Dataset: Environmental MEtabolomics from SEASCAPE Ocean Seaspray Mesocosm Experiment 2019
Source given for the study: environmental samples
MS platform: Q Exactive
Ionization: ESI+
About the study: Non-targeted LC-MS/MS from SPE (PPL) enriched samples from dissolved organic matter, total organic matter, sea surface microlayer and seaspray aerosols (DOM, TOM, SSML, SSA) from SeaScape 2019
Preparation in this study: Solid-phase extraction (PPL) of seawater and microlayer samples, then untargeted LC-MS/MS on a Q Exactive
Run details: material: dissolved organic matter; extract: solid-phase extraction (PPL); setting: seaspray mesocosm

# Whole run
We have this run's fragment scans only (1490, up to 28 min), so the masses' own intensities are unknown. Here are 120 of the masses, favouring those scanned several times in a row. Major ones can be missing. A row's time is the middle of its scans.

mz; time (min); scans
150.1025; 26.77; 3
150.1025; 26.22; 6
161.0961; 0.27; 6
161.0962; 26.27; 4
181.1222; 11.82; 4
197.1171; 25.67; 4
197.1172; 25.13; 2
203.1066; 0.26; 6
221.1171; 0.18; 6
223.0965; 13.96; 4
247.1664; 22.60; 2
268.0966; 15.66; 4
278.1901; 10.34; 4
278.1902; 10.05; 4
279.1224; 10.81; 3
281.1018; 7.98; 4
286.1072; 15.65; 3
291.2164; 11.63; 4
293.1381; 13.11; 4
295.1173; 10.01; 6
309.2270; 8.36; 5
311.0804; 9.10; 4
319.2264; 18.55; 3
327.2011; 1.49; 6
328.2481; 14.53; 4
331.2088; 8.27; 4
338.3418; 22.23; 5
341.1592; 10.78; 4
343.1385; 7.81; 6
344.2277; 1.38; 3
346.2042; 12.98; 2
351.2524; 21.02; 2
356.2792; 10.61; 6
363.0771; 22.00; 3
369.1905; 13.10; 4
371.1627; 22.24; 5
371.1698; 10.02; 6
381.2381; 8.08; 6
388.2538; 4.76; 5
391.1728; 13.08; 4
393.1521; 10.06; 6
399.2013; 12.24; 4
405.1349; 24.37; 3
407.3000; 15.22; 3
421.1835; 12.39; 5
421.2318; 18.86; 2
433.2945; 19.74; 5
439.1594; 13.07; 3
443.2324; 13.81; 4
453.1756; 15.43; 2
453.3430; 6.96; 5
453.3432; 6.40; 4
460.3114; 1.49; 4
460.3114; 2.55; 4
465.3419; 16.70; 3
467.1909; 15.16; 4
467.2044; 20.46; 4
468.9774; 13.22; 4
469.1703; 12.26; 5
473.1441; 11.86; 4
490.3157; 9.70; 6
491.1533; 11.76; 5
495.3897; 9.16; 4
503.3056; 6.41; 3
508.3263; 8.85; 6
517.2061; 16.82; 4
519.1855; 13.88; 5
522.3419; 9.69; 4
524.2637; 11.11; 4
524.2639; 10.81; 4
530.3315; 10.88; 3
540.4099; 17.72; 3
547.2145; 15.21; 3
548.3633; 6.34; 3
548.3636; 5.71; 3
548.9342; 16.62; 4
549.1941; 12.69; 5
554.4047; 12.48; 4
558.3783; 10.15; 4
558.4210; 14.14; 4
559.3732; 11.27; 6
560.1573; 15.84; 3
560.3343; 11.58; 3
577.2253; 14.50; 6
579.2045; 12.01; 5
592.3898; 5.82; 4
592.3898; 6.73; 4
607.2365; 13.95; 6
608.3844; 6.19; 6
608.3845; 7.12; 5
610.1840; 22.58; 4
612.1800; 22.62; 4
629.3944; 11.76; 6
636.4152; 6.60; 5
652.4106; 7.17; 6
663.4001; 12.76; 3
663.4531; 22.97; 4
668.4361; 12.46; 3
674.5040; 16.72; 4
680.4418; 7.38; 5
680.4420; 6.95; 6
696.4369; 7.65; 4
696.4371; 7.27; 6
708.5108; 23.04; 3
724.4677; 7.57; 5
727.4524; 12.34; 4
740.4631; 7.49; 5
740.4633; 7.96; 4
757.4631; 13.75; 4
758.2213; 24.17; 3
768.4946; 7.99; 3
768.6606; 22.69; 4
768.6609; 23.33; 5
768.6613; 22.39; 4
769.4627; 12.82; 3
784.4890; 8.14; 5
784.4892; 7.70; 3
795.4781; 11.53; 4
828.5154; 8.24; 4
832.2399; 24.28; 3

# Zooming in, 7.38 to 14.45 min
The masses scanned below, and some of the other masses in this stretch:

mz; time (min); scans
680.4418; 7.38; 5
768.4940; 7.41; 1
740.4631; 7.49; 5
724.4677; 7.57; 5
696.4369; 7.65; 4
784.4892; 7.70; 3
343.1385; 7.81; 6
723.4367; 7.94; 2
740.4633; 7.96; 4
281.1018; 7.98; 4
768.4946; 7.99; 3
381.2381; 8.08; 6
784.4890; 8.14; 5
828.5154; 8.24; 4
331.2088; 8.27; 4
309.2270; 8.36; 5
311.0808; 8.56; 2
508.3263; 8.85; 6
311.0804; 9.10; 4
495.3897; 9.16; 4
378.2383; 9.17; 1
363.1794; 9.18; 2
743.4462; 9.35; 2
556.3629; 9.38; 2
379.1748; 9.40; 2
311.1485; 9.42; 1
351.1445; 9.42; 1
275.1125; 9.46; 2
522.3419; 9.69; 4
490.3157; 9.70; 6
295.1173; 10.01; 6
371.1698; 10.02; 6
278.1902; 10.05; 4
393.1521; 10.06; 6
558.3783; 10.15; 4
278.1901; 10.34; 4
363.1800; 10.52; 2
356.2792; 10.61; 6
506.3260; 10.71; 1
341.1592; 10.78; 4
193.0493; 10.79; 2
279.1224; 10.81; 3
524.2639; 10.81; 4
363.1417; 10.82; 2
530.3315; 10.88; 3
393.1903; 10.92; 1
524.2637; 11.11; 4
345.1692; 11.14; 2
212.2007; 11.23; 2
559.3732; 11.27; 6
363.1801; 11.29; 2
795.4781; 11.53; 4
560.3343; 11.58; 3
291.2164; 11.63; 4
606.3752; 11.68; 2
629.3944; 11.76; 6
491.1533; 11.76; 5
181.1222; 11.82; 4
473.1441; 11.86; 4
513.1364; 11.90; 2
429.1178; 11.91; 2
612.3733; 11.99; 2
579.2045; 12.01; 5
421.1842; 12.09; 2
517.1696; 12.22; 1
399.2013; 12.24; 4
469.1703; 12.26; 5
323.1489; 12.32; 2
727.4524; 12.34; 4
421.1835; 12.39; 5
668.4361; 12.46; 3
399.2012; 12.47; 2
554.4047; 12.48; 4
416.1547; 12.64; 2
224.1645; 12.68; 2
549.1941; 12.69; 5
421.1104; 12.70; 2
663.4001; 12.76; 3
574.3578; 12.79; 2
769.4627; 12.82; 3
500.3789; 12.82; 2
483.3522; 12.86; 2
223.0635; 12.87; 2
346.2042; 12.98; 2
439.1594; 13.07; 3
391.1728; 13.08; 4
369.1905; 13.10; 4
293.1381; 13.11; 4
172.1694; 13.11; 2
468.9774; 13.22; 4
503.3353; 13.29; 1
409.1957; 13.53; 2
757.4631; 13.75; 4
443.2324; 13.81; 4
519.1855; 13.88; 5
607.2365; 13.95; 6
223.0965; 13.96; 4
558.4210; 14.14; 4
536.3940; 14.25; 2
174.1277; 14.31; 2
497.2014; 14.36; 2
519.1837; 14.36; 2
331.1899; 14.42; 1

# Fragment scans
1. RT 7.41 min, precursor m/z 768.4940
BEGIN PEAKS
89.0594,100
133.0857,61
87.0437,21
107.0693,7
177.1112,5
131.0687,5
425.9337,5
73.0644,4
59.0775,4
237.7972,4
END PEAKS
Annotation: Likely formula C34H70O17 ([M+NH4]+, ion C34H74NO17+). Likely class: Organooxygen compounds.
Assigned peaks:
  73.0644: C4H9O+
  87.0437: C4H7O2+
  89.0594: C4H9O2+
  107.0693: C4H11O3+
  133.0857: C6H13O3+
  177.1112: C8H17O4+
Chance of each structure for C34H70O17 [M+NH4]+:
  CCOCCOCCOCCOCCOCCOCCOCCOCCOCCOCCOCCOCCOCCOCCOCCOCCO (in silico) 0.14
  not listed 0.86

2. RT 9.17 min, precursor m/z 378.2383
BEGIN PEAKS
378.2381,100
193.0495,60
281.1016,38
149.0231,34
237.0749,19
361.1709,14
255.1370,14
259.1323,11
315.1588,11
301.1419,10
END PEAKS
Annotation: No confident formula. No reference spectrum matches.

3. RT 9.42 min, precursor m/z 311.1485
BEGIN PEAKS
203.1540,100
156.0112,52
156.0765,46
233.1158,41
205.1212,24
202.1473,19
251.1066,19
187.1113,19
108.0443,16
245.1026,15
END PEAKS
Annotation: Tentative composition C16H23O6+.

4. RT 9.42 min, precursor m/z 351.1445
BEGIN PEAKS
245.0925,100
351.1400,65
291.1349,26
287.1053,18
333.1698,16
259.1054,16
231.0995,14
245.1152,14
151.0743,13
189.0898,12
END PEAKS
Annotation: Candidate ion formulas, none certain: C19H19N4O3+, score 0.45. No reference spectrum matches.

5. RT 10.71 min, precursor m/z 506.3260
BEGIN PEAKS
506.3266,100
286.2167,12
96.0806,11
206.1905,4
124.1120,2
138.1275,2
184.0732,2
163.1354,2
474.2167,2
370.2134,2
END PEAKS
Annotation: The ion is best explained as C32H44NO4+.
Assigned peaks:
  96.0806: C6H10N+
  124.1120: C8H14N+
  138.1275: C9H16N+
  163.1354: C11H17N+•
  206.1905: C14H24N+
  286.2167: C19H28NO+
  370.2134: C23H30O4+•
  506.3266: C32H44NO4+ precursor

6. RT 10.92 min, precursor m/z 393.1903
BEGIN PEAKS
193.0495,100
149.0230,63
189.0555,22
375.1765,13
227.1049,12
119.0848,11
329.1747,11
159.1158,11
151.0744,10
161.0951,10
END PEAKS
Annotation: The ion is C21H29O7+.
Assigned peaks:
  119.0848: C9H11+
  149.0230: C8H5O3+
  151.0744: C9H11O2+
  159.1158: C12H15+
  161.0951: C11H13O+
  193.0495: C10H9O4+
  329.1747: C20H25O4+ (CH2O2 + H2O lost)

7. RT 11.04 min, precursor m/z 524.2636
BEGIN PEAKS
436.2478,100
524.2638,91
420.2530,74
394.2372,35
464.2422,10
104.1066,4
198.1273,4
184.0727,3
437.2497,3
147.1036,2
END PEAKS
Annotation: Tentative composition C30H38NO7+.
Assigned peaks:
  394.2372: C25H32NO3+
  420.2530: C27H34NO3+
  436.2478: C27H34NO4+ (C3H4O3 lost)
  464.2422: C28H34NO5+ (C2H4O2 lost)
  524.2638: C30H38NO7+ precursor

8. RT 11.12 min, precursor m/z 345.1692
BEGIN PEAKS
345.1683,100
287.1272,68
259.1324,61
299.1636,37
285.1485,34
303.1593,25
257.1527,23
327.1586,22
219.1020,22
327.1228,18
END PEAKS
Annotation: The ion is C20H25O5+.
Assigned peaks:
  219.1020: C13H15O3+
  257.1527: C17H21O2+ (C3H4O3 lost)
  259.1324: C16H19O3+ (C4H6O2 lost)
  285.1485: C18H21O3+ (C2H4O2 lost)
  287.1272: C17H19O4+ (C3H6O lost)
  299.1636: C19H23O3+ (CH2O2 lost)
  303.1593: C18H23O4+ (C2H2O lost)
  327.1586: C20H23O4+ (H2O lost)
  345.1683: C20H25O5+ precursor

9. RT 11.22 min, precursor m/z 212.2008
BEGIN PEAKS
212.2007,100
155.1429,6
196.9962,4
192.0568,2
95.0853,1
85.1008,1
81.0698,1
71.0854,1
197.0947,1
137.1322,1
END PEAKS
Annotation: The ion is C13H26NO+.
Assigned peaks:
  71.0854: C5H11+
  81.0698: C6H9+
  85.1008: C6H13+
  95.0853: C7H11+
  137.1322: C10H17+ (C3H9NO lost)
  155.1429: C10H19O+ (C3H7N lost)
  212.2007: C13H26NO+ precursor

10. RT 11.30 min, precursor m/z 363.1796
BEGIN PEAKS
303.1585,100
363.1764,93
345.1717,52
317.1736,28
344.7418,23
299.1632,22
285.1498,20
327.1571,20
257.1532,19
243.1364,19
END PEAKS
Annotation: Mass differences fit CH2O2 to 317.1736, C2H4O2 to 303.1585, CH2O2 + H2O to 299.1632. No confident formula. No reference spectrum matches.

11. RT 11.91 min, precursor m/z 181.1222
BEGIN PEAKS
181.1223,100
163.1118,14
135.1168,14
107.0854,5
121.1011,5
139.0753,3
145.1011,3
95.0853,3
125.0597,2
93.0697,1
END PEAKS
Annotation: [M+H]+, C11H16O2, CC1(C)CCCC2(C)OC(=O)C=C12, Dihydroactinidiolide [level 2]. Compound class: Organoheterocyclic compounds > Benzofurans.
Assigned peaks:
  93.0697: C7H9+ (C4H8O2 lost)
  95.0853: C7H11+ (C4H6O2 lost)
  107.0854: C8H11+ (C3H6O2 lost)
  121.1011: C9H13+ (C2H4O2 lost)
  125.0597: C7H9O2+ (C4H8 lost)
  135.1168: C10H15+ (CH2O2 lost)
  139.0753: C8H11O2+ (C3H6 lost)
  145.1011: C11H13+ (2 H2O lost)
  163.1118: C11H15O+ (H2O lost)
  181.1223: C11H17O2+ precursor

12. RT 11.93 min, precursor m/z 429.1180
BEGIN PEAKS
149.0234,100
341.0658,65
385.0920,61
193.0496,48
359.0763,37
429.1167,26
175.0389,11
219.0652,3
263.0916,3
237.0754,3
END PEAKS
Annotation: The ion is C22H21O9+. Likely class: Carboxylic acids and derivatives.
Assigned peaks:
  149.0234: C8H5O3+
  175.0389: C10H7O3+
  193.0496: C10H9O4+
  341.0658: C18H13O7+ (C4H8O2 lost)
  359.0763: C18H15O8+ (C4H6O lost)
  385.0920: C20H17O8+ (C2H4O lost)
  429.1167: C22H21O9+ precursor

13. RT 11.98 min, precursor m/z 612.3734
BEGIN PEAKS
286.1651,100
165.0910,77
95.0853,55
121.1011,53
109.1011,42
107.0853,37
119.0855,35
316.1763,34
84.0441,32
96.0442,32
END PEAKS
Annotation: Tentative composition C32H54NO10+.
Assigned peaks:
  84.0441: C4H6NO+
  95.0853: C7H11+
  96.0442: C5H6NO+
  107.0853: C8H11+
  109.1011: C8H13+
  119.0855: C9H11+
  121.1011: C9H13+
  165.0910: C10H13O2+
  286.1651: C14H24NO5+

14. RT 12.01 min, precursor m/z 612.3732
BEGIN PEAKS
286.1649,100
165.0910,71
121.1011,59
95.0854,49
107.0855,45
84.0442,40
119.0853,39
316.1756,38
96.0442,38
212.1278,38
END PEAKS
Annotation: Tentative composition C32H54NO10+.
Assigned peaks:
  84.0442: C4H6NO+
  95.0854: C7H11+
  96.0442: C5H6NO+
  107.0855: C8H11+
  119.0853: C9H11+
  121.1011: C9H13+
  165.0910: C10H13O2+
  212.1278: C11H18NO3+
  286.1649: C14H24NO5+
  316.1756: C15H26NO6+

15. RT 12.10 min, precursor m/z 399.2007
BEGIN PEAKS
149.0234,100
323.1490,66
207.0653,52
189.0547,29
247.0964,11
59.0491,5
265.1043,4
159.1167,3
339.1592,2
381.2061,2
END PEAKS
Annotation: Likely formula C20H30O8 ([M+H]+, ion C20H31O8+). Likely class: Benzene and substituted derivatives.
Assigned peaks:
  59.0491: C3H7O+
  149.0234: C8H5O3+
  189.0547: C11H9O3+
  207.0653: C11H11O4+
  323.1490: C17H23O6+ (C3H8O2 lost)
Chance of each structure for C20H30O8 [M+H]+:
  bis[2-(2-hydroxypropoxy)propyl] benzene-1,4-dicarboxylate, CC(O)COC(C)COC(=O)c1ccc(C(=O)OCC(C)OCC(C)O)cc1 0.21
  CC(O)COCC(C)OC(=O)c1ccc(C(=O)OC(C)COCC(C)O)cc1 0.08
  bis[3-(3-hydroxypropoxy)propyl] benzene-1,4-dicarboxylate, O=C(OCCCOCCCO)c1ccc(C(=O)OCCCOCCCO)cc1 0.06
  bis[3-(3-hydroxypropoxy)propyl] benzene-1,3-dicarboxylate, O=C(OCCCOCCCO)c1cccc(C(=O)OCCCOCCCO)c1 0.05
  not listed 0.60

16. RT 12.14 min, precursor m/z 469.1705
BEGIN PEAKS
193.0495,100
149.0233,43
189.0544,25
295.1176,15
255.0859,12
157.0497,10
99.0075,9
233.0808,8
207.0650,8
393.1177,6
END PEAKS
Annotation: Likely formula C22H28O11 ([M+H]+, ion C22H29O11+).
Assigned peaks:
  99.0075: C4H3O3+
  149.0233: C8H5O3+
  157.0497: C7H9O4+
  189.0544: C11H9O3+
  193.0495: C10H9O4+
  207.0650: C11H11O4+
  233.0808: C13H13O4+
  255.0859: C12H15O6+
  295.1176: C15H19O6+
  393.1177: C19H21O9+ (C3H8O2 lost)

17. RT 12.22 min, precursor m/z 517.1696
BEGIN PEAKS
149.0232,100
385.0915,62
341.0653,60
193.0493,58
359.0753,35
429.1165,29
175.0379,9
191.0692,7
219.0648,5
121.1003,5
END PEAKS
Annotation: Likely formula C26H28O11 ([M+H]+, ion C26H29O11+). Likely class: Carboxylic acids and derivatives.
Assigned peaks:
  121.1003: C9H13+
  149.0232: C8H5O3+
  175.0379: C10H7O3+
  191.0692: C11H11O3+
  193.0493: C10H9O4+
  219.0648: C12H11O4+
  341.0653: C18H13O7+
  359.0753: C18H15O8+
  385.0915: C20H17O8+
  429.1165: C22H21O9+ (C4H8O2 lost)
Chance of each structure for C26H28O11 [M+H]+:
  O=C1OCCOCCOCCOC(=O)c2ccc(cc2)C(=O)OCCOCCOC(=O)c2ccc1cc2 (in silico) 0.09
  O=C1OCCOCCOCCOCCOC(=O)c2ccc(cc2)C(=O)OCCOC(=O)c2ccc1cc2 (in silico) 0.03
  not listed 0.88

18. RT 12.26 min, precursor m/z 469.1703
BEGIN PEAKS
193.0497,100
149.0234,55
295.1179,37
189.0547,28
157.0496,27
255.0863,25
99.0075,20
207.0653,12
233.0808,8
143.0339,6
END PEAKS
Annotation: Likely formula C22H28O11 ([M+H]+, ion C22H29O11+).
Assigned peaks:
  99.0075: C4H3O3+
  143.0339: C6H7O4+
  149.0234: C8H5O3+
  157.0496: C7H9O4+
  189.0547: C11H9O3+
  193.0497: C10H9O4+
  207.0653: C11H11O4+
  233.0808: C13H13O4+
  255.0863: C12H15O6+
  295.1179: C15H19O6+

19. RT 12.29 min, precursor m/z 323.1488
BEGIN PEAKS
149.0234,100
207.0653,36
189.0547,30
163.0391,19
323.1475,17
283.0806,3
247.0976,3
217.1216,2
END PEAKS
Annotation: The ion is C17H23O6+. Likely class: Benzene and substituted derivatives.
Assigned peaks:
  149.0234: C8H5O3+
  163.0391: C9H7O3+
  189.0547: C11H9O3+
  207.0653: C11H11O4+
  323.1475: C17H23O6+ precursor

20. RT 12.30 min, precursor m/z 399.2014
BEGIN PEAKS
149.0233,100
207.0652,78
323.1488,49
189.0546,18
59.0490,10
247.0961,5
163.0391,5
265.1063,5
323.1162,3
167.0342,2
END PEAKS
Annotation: Likely formula C20H30O8 ([M+H]+, ion C20H31O8+). Likely class: Benzene and substituted derivatives.
Assigned peaks:
  59.0490: C3H7O+
  149.0233: C8H5O3+
  163.0391: C9H7O3+
  189.0546: C11H9O3+
  207.0652: C11H11O4+
  265.1063: C14H17O5+
  323.1488: C17H23O6+ (C3H8O2 lost)
Chance of each structure for C20H30O8 [M+H]+:
  bis[2-(2-hydroxypropoxy)propyl] benzene-1,4-dicarboxylate, CC(O)COC(C)COC(=O)c1ccc(C(=O)OCC(C)OCC(C)O)cc1 0.21
  CC(O)COCC(C)OC(=O)c1ccc(C(=O)OC(C)COCC(C)O)cc1 0.08
  bis[3-(3-hydroxypropoxy)propyl] benzene-1,4-dicarboxylate, O=C(OCCCOCCCO)c1ccc(C(=O)OCCCOCCCO)cc1 0.06
  bis[3-(3-hydroxypropoxy)propyl] benzene-1,3-dicarboxylate, O=C(OCCCOCCCO)c1cccc(C(=O)OCCCOCCCO)c1 0.05
  not listed 0.60

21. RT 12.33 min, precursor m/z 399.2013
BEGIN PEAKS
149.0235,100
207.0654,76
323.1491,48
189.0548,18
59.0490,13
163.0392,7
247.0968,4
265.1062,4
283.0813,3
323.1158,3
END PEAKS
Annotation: Likely formula C20H30O8 ([M+H]+, ion C20H31O8+). Likely class: Benzene and substituted derivatives.
Assigned peaks:
  59.0490: C3H7O+
  149.0235: C8H5O3+
  163.0392: C9H7O3+
  189.0548: C11H9O3+
  207.0654: C11H11O4+
  265.1062: C14H17O5+
  323.1491: C17H23O6+ (C3H8O2 lost)
Chance of each structure for C20H30O8 [M+H]+:
  bis[2-(2-hydroxypropoxy)propyl] benzene-1,4-dicarboxylate, CC(O)COC(C)COC(=O)c1ccc(C(=O)OCC(C)OCC(C)O)cc1 0.21
  CC(O)COCC(C)OC(=O)c1ccc(C(=O)OC(C)COCC(C)O)cc1 0.08
  bis[3-(3-hydroxypropoxy)propyl] benzene-1,4-dicarboxylate, O=C(OCCCOCCCO)c1ccc(C(=O)OCCCOCCCO)cc1 0.06
  bis[3-(3-hydroxypropoxy)propyl] benzene-1,3-dicarboxylate, O=C(OCCCOCCCO)c1cccc(C(=O)OCCCOCCCO)c1 0.05
  not listed 0.60

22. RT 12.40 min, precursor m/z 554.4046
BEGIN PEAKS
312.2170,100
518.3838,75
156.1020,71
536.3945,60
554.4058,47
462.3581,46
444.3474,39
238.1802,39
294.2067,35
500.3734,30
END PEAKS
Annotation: The ion is C31H56NO7+.
Assigned peaks:
  156.1020: C8H14NO2+
  238.1802: C14H24NO2+
  294.2067: C17H28NO3+
  312.2170: C17H30NO4+
  444.3474: C28H46NO3+
  462.3581: C28H48NO4+ (C3H8O3 lost)
  500.3734: C31H50NO4+ (3 H2O lost)
  518.3838: C31H52NO5+ (2 H2O lost)
  536.3945: C31H54NO6+ (H2O lost)
  554.4058: C31H56NO7+ precursor

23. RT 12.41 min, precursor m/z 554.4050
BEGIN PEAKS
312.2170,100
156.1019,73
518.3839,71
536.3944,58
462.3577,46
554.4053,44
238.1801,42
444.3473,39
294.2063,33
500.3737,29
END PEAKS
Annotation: The ion is C31H56NO7+.
Assigned peaks:
  156.1019: C8H14NO2+
  238.1801: C14H24NO2+
  294.2063: C17H28NO3+
  312.2170: C17H30NO4+
  444.3473: C28H46NO3+
  462.3577: C28H48NO4+ (C3H8O3 lost)
  500.3737: C31H50NO4+ (3 H2O lost)
  518.3839: C31H52NO5+ (2 H2O lost)
  536.3944: C31H54NO6+ (H2O lost)
  554.4053: C31H56NO7+ precursor

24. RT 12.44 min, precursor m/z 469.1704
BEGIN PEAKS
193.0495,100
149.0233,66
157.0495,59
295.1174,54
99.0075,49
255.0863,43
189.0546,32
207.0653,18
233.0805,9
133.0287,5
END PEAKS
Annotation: The ion is C22H29O11+.
Assigned peaks:
  99.0075: C4H3O3+
  133.0287: C8H5O2+
  149.0233: C8H5O3+
  157.0495: C7H9O4+
  189.0546: C11H9O3+
  193.0495: C10H9O4+
  207.0653: C11H11O4+
  233.0805: C13H13O4+
  255.0863: C12H15O6+
  295.1174: C15H19O6+

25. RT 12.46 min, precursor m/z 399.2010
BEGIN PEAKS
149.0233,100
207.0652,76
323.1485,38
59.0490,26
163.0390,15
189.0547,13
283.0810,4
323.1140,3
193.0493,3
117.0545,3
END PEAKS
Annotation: Likely formula C20H30O8 ([M+H]+, ion C20H31O8+). Likely class: Benzene and substituted derivatives.
Assigned peaks:
  59.0490: C3H7O+
  149.0233: C8H5O3+
  163.0390: C9H7O3+
  189.0547: C11H9O3+
  207.0652: C11H11O4+
  283.0810: C13H15O7+
  323.1485: C17H23O6+ (C3H8O2 lost)
Chance of each structure for C20H30O8 [M+H]+:
  bis[2-(2-hydroxypropoxy)propyl] benzene-1,4-dicarboxylate, CC(O)COC(C)COC(=O)c1ccc(C(=O)OCC(C)OCC(C)O)cc1 0.21
  CC(O)COCC(C)OC(=O)c1ccc(C(=O)OC(C)COCC(C)O)cc1 0.08
  bis[3-(3-hydroxypropoxy)propyl] benzene-1,4-dicarboxylate, O=C(OCCCOCCCO)c1ccc(C(=O)OCCCOCCCO)cc1 0.06
  bis[3-(3-hydroxypropoxy)propyl] benzene-1,3-dicarboxylate, O=C(OCCCOCCCO)c1cccc(C(=O)OCCCOCCCO)c1 0.05
  not listed 0.60

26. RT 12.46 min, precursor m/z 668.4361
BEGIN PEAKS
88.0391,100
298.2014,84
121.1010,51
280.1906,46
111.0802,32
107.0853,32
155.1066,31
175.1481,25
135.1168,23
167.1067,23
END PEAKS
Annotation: Tentative composition C36H62NO10+.
Assigned peaks:
  88.0391: C3H6NO2+
  107.0853: C8H11+
  111.0802: C7H11O+
  121.1010: C9H13+
  135.1168: C10H15+
  155.1066: C9H15O2+
  167.1067: C10H15O2+
  175.1481: C13H19+
  280.1906: C16H26NO3+
  298.2014: C16H28NO4+

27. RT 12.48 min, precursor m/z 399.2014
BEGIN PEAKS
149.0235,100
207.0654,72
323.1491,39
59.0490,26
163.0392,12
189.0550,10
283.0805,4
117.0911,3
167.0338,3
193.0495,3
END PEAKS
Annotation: Likely formula C20H30O8 ([M+H]+, ion C20H31O8+). Likely class: Benzene and substituted derivatives.
Assigned peaks:
  59.0490: C3H7O+
  149.0235: C8H5O3+
  163.0392: C9H7O3+
  189.0550: C11H9O3+
  207.0654: C11H11O4+
  323.1491: C17H23O6+ (C3H8O2 lost)
Chance of each structure for C20H30O8 [M+H]+:
  bis[2-(2-hydroxypropoxy)propyl] benzene-1,4-dicarboxylate, CC(O)COC(C)COC(=O)c1ccc(C(=O)OCC(C)OCC(C)O)cc1 0.21
  CC(O)COCC(C)OC(=O)c1ccc(C(=O)OC(C)COCC(C)O)cc1 0.08
  bis[3-(3-hydroxypropoxy)propyl] benzene-1,4-dicarboxylate, O=C(OCCCOCCCO)c1ccc(C(=O)OCCCOCCCO)cc1 0.06
  bis[3-(3-hydroxypropoxy)propyl] benzene-1,3-dicarboxylate, O=C(OCCCOCCCO)c1cccc(C(=O)OCCCOCCCO)c1 0.05
  not listed 0.60

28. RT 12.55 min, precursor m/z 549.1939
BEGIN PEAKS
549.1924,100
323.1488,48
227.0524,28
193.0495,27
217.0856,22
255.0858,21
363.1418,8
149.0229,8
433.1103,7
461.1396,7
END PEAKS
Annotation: Likely formula C25H34O12 ([M+Na]+, ion C25H34NaO12+).
Assigned peaks:
  149.0229: C8H5O3+
  193.0495: C10H9O4+
  217.0856: C13H13O3+
  227.0524: C8H12NaO6+
  255.0858: C12H15O6+
  323.1488: C17H23O6+
  363.1418: C17H24NaO7+
  433.1103: C19H22NaO10+
  549.1924: C25H34NaO12+ precursor

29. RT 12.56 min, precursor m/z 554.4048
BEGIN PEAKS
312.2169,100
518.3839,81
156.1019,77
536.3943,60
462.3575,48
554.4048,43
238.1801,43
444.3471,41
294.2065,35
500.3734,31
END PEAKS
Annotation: The ion is C31H56NO7+.
Assigned peaks:
  156.1019: C8H14NO2+
  238.1801: C14H24NO2+
  294.2065: C17H28NO3+
  312.2169: C17H30NO4+
  444.3471: C28H46NO3+
  462.3575: C28H48NO4+ (C3H8O3 lost)
  500.3734: C31H50NO4+ (3 H2O lost)
  518.3839: C31H52NO5+ (2 H2O lost)
  536.3943: C31H54NO6+ (H2O lost)
  554.4048: C31H56NO7+ precursor

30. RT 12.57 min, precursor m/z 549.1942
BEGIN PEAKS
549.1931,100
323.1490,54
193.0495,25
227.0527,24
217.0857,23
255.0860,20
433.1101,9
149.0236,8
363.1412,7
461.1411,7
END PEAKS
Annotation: Likely formula C25H34O12 ([M+Na]+, ion C25H34NaO12+).
Assigned peaks:
  149.0236: C8H5O3+
  193.0495: C10H9O4+
  217.0857: C13H13O3+
  227.0527: C8H12NaO6+
  255.0860: C12H15O6+
  323.1490: C17H23O6+
  363.1412: C17H24NaO7+
  433.1101: C19H22NaO10+
  461.1411: C21H26NaO10+ (C4H8O2 lost)
  549.1931: C25H34NaO12+ precursor

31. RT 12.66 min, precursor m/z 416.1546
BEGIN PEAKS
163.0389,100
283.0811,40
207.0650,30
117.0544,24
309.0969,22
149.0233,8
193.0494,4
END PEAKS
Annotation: Likely formula C18H22O10 ([M+NH4]+, ion C18H26NO10+).
Assigned peaks:
  117.0544: C5H9O3+
  149.0233: C8H5O3+
  163.0389: C9H7O3+
  207.0650: C11H11O4+
  283.0811: C13H15O7+
  309.0969: C15H17O7+

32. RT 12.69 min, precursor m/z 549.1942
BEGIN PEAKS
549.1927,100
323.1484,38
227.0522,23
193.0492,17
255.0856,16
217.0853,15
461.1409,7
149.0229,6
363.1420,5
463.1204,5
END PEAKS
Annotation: Likely formula C25H34O12 ([M+Na]+, ion C25H34NaO12+).
Assigned peaks:
  149.0229: C8H5O3+
  193.0492: C10H9O4+
  217.0853: C13H13O3+
  227.0522: C8H12NaO6+
  255.0856: C12H15O6+
  323.1484: C17H23O6+
  363.1420: C17H24NaO7+
  461.1409: C21H26NaO10+ (C4H8O2 lost)
  463.1204: C20H24NaO11+ (C5H10O lost)
  549.1927: C25H34NaO12+ precursor

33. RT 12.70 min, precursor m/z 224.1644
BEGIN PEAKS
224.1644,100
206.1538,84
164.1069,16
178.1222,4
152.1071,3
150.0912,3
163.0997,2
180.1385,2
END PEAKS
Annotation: Likely formula C13H21NO2 ([M+H]+, ion C13H22NO2+).
Assigned peaks:
  164.1069: C10H14NO+ (C3H8O lost)
  178.1222: C11H16NO+ (C2H6O lost)
  206.1538: C13H20NO+ (H2O lost)
  224.1644: C13H22NO2+ precursor

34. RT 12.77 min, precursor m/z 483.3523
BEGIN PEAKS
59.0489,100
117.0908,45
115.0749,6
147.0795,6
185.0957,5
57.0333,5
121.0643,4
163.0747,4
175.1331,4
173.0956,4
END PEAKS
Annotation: C24H50O9, [M+H]+: PPG (8) or an isomer (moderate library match). CC(O)COC(C)COC(C)COC(C)COC(C)COC(C)COC(C)COC(C)CO. Class: Organooxygen compounds.
Assigned peaks:
  57.0333: C3H5O+
  59.0489: C3H7O+
  115.0749: C6H11O2+
  117.0908: C6H13O2+
  175.1331: C9H19O3+

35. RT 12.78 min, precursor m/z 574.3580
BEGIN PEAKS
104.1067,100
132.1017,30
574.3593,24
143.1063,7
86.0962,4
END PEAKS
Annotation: Candidate ion formulas, none certain: C29H52NO10+, score 0.81. Under C29H52NO10+: fragment formulas: 143.1063 C8H15O2+, 132.1017 C6H14NO2+, 104.1067 C5H14NO+, 86.0962 C5H12N+. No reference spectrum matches.

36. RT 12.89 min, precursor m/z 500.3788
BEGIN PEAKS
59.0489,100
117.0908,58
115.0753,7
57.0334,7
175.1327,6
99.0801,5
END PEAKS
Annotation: Appears at about the same time as scan 34, and together they fit one molecule, C24H50O9, as [M+H]+ there and [M+NH4]+ here. Likely PPG (8), CC(O)COC(C)COC(C)COC(C)COC(C)COC(C)COC(C)COC(C)CO (C24H50O9, [M+NH4]+). Likely class: Organooxygen compounds.
Assigned peaks:
  57.0334: C3H5O+
  59.0489: C3H7O+
  99.0801: C6H11O+
  115.0753: C6H11O2+
  117.0908: C6H13O2+
  175.1327: C9H19O3+
Chance of each structure for C24H50O9 [M+NH4]+:
  PPG (8), CC(O)COC(C)COC(C)COC(C)COC(C)COC(C)COC(C)COC(C)CO 0.72
  CC(O)COC(C)COC(C)COC(C)COCC(C)OCC(C)OCC(C)OCC(C)O 0.06
  not listed 0.22

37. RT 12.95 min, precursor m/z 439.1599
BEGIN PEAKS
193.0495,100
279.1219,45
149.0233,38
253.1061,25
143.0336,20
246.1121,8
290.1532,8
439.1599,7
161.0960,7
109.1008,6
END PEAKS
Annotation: Likely formula C21H26O10 ([M+H]+, ion C21H27O10+).
Assigned peaks:
  109.1008: C8H13+
  143.0336: C6H7O4+
  149.0233: C8H5O3+
  161.0960: C11H13O+
  193.0495: C10H9O4+
  253.1061: C13H17O5+
  279.1219: C15H19O5+
  439.1599: C21H27O10+ precursor

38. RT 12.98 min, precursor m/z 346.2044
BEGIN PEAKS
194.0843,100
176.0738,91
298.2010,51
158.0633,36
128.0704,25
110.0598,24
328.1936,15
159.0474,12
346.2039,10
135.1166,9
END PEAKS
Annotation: Tentative composition C17H32NO4S+.
Assigned peaks:
  110.0598: C6H8NO+
  128.0704: C6H10NO2+
  135.1166: C10H15+
  158.0633: C7H12NOS+
  159.0474: C7H11O2S+
  176.0738: C7H14NO2S+
  194.0843: C7H16NO3S+
  298.2010: C16H28NO4+ (CH4S lost)
  328.1936: C17H30NO3S+ (H2O lost)
  346.2039: C17H32NO4S+ precursor

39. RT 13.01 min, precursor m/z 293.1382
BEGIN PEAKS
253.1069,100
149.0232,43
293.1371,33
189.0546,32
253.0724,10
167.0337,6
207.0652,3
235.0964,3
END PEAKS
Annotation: Tentative composition C16H21O5+.
Assigned peaks:
  149.0232: C8H5O3+
  167.0337: C8H7O4+
  189.0546: C11H9O3+
  253.1069: C13H17O5+ (C3H4 lost)
  293.1371: C16H21O5+ precursor

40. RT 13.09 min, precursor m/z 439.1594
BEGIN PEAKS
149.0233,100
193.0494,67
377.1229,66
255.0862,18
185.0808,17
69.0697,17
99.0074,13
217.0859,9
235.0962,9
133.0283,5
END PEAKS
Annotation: The ion is C21H27O10+.
Assigned peaks:
  69.0697: C5H9+
  99.0074: C4H3O3+
  133.0283: C8H5O2+
  149.0233: C8H5O3+
  185.0808: C9H13O4+
  193.0494: C10H9O4+
  217.0859: C13H13O3+
  235.0962: C13H15O4+
  255.0862: C12H15O6+
  377.1229: C19H21O8+ (C2H6O2 lost)

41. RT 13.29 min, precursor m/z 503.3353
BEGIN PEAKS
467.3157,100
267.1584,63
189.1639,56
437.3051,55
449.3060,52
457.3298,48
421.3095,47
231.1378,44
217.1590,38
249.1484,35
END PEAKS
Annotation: Likely formula C30H46O6 ([M+H]+, ion C30H47O6+).
Assigned peaks:
  189.1639: C14H21+
  217.1590: C15H21O+
  231.1378: C15H19O2+
  249.1484: C15H21O3+
  267.1584: C15H23O4+
  421.3095: C29H41O2+
  437.3051: C29H41O3+
  449.3060: C30H41O3+ (3 H2O lost)
  457.3298: C29H45O4+ (CH2O2 lost)
  467.3157: C30H43O4+ (2 H2O lost)

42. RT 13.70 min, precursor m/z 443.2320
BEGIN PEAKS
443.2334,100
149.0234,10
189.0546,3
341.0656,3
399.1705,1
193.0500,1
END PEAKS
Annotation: The ion is C28H31N2O3+. Likely class: Benzopyrans.
Assigned peaks:
  149.0234: C8H5O3+
  189.0546: C11H9O3+
  399.1705: C25H23N2O3+ (C3H8 lost)
  443.2334: C28H31N2O3+ precursor

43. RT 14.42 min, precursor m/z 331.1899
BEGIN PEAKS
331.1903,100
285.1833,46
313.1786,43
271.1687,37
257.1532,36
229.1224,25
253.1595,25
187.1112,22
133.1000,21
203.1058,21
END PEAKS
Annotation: The ion is C20H27O4+.
Assigned peaks:
  187.1112: C13H15O+
  203.1058: C13H15O2+
  229.1224: C15H17O2+
  257.1532: C17H21O2+ (C3H6O2 lost)
  271.1687: C18H23O2+ (C2H4O2 lost)
  313.1786: C20H25O3+ (H2O lost)
  331.1903: C20H27O4+ precursor

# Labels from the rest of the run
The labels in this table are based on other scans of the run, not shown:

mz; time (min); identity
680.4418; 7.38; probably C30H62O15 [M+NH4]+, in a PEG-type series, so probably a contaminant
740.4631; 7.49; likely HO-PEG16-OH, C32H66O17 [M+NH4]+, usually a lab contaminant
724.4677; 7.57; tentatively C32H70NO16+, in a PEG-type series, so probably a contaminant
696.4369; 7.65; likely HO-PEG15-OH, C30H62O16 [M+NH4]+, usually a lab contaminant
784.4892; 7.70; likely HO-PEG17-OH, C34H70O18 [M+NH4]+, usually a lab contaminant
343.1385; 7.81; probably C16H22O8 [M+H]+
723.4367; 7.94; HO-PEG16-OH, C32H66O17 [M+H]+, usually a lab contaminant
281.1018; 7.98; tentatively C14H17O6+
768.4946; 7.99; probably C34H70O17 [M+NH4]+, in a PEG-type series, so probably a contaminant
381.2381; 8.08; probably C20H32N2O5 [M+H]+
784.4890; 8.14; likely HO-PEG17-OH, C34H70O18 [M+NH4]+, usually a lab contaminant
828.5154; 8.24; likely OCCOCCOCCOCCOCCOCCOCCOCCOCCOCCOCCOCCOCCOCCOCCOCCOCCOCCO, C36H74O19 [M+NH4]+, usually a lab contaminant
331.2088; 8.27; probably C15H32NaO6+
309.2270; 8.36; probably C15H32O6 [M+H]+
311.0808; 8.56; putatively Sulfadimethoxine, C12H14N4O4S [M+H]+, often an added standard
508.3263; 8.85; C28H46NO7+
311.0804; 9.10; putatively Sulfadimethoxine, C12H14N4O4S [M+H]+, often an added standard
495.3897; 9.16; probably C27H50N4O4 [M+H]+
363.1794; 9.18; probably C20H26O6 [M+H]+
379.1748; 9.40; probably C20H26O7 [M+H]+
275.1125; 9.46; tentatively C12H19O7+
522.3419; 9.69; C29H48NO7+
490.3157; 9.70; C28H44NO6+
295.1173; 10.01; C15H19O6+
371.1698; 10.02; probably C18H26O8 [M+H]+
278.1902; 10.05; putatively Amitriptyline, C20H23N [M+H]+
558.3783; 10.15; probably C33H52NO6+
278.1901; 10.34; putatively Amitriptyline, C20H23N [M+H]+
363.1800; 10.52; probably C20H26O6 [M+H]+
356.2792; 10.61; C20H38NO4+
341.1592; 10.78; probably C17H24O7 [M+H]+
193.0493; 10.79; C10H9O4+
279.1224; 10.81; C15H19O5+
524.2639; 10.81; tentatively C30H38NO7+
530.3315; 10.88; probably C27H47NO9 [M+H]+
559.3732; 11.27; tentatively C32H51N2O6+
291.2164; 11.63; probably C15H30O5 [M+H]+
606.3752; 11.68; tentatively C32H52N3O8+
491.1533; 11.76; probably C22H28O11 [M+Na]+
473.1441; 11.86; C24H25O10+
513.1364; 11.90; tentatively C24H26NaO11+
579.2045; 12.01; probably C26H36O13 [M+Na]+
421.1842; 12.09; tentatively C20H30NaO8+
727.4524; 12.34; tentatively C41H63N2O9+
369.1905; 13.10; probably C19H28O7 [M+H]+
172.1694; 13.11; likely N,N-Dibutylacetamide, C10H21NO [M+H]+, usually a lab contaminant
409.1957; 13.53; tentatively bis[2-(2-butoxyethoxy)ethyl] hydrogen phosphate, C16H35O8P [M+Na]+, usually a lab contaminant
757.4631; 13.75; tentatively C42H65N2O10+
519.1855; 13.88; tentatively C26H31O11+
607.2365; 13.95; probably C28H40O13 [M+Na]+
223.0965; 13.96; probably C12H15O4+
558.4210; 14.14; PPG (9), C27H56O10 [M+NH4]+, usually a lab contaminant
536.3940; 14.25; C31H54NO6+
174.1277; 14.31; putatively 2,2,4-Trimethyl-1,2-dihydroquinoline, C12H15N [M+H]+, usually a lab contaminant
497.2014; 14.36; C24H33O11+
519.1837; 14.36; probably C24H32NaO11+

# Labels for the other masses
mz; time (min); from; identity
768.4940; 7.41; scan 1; probably C34H70O17 [M+NH4]+, in a PEG-type series, so probably a contaminant
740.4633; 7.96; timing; probably [M+NH4]+ of the molecule that gives 723.4367 (HO-PEG16-OH), usually a lab contaminant
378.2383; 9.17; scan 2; no label
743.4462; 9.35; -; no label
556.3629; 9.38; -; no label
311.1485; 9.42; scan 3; tentatively C16H23O6+
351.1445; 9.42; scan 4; no label
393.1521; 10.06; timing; probably [M+Na]+ of the molecule that gives 371.1698 (C18H26O8)
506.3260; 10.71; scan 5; C32H44NO4+
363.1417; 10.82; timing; probably [M+Na]+ of the molecule that gives 341.1592 (C17H24O7)
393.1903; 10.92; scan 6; C21H29O7+
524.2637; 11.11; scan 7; tentatively C30H38NO7+
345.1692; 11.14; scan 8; C20H25O5+
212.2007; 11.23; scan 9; C13H26NO+
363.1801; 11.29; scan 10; no label
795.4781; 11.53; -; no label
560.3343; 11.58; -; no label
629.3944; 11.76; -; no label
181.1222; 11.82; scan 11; putatively Dihydroactinidiolide, C11H16O2 [M+H]+
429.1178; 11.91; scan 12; C22H21O9+
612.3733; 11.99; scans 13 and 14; tentatively C32H54NO10+
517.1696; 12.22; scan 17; probably C26H28O11 [M+H]+
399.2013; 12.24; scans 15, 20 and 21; probably C20H30O8 [M+H]+
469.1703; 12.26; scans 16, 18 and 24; probably C22H28O11 [M+H]+
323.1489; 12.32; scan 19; C17H23O6+
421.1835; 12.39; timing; probably [M+Na]+ of the molecule that gives 399.2012 (C20H30O8)
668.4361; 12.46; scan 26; tentatively C36H62NO10+
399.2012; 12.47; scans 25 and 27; probably C20H30O8 [M+H]+
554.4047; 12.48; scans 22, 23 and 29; C31H56NO7+
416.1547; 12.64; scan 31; probably C18H22O10 [M+NH4]+
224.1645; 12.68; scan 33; probably C13H21NO2 [M+H]+
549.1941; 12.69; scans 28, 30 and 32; probably C25H34O12 [M+Na]+
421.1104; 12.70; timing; probably [M+Na]+ of the molecule that gives 416.1547 (C18H22O10)
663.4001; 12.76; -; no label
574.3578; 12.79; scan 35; no label
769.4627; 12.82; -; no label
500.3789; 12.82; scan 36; likely PPG (8), C24H50O9 [M+NH4]+, usually a lab contaminant
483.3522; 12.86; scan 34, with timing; probably [M+H]+ of the molecule that gives 500.3789 (likely PPG (8)), usually a lab contaminant
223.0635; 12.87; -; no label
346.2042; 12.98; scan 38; tentatively C17H32NO4S+
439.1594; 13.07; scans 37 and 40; probably C21H26O10 [M+H]+
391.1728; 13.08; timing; probably [M+Na]+ of the molecule that gives 369.1905 (C19H28O7)
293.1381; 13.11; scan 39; tentatively C16H21O5+
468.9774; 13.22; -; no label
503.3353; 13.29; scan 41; probably C30H46O6 [M+H]+
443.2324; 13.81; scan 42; C28H31N2O3+
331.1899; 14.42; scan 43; C20H27O4+

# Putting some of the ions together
- At 7.94 min, 2 masses probably come from one molecule, HO-PEG16-OH (C32H66O17), usually a lab contaminant: 723.4367 [M+H]+ and 740.4633 [M+NH4]+.
- At 10.02 min, 2 masses probably come from one molecule, C18H26O8: 371.1698 [M+H]+ and 393.1521 [M+Na]+.
- At 10.78 min, 2 masses probably come from one molecule, C17H24O7: 341.1592 [M+H]+ and 363.1417 [M+Na]+.
- At 12.47 min, 2 masses probably come from one molecule, C20H30O8: 399.2012 [M+H]+ and 421.1835 [M+Na]+.
- At 12.64 min, 2 masses probably come from one molecule, C18H22O10: 416.1547 [M+NH4]+ and 421.1104 [M+Na]+.
- At 12.82 min, 2 masses probably come from one molecule, likely PPG (8) (C24H50O9), usually a lab contaminant: 500.3789 [M+NH4]+ and 483.3522 [M+H]+.
- At 13.10 min, 2 masses probably come from one molecule, C19H28O7: 369.1905 [M+H]+ and 391.1728 [M+Na]+.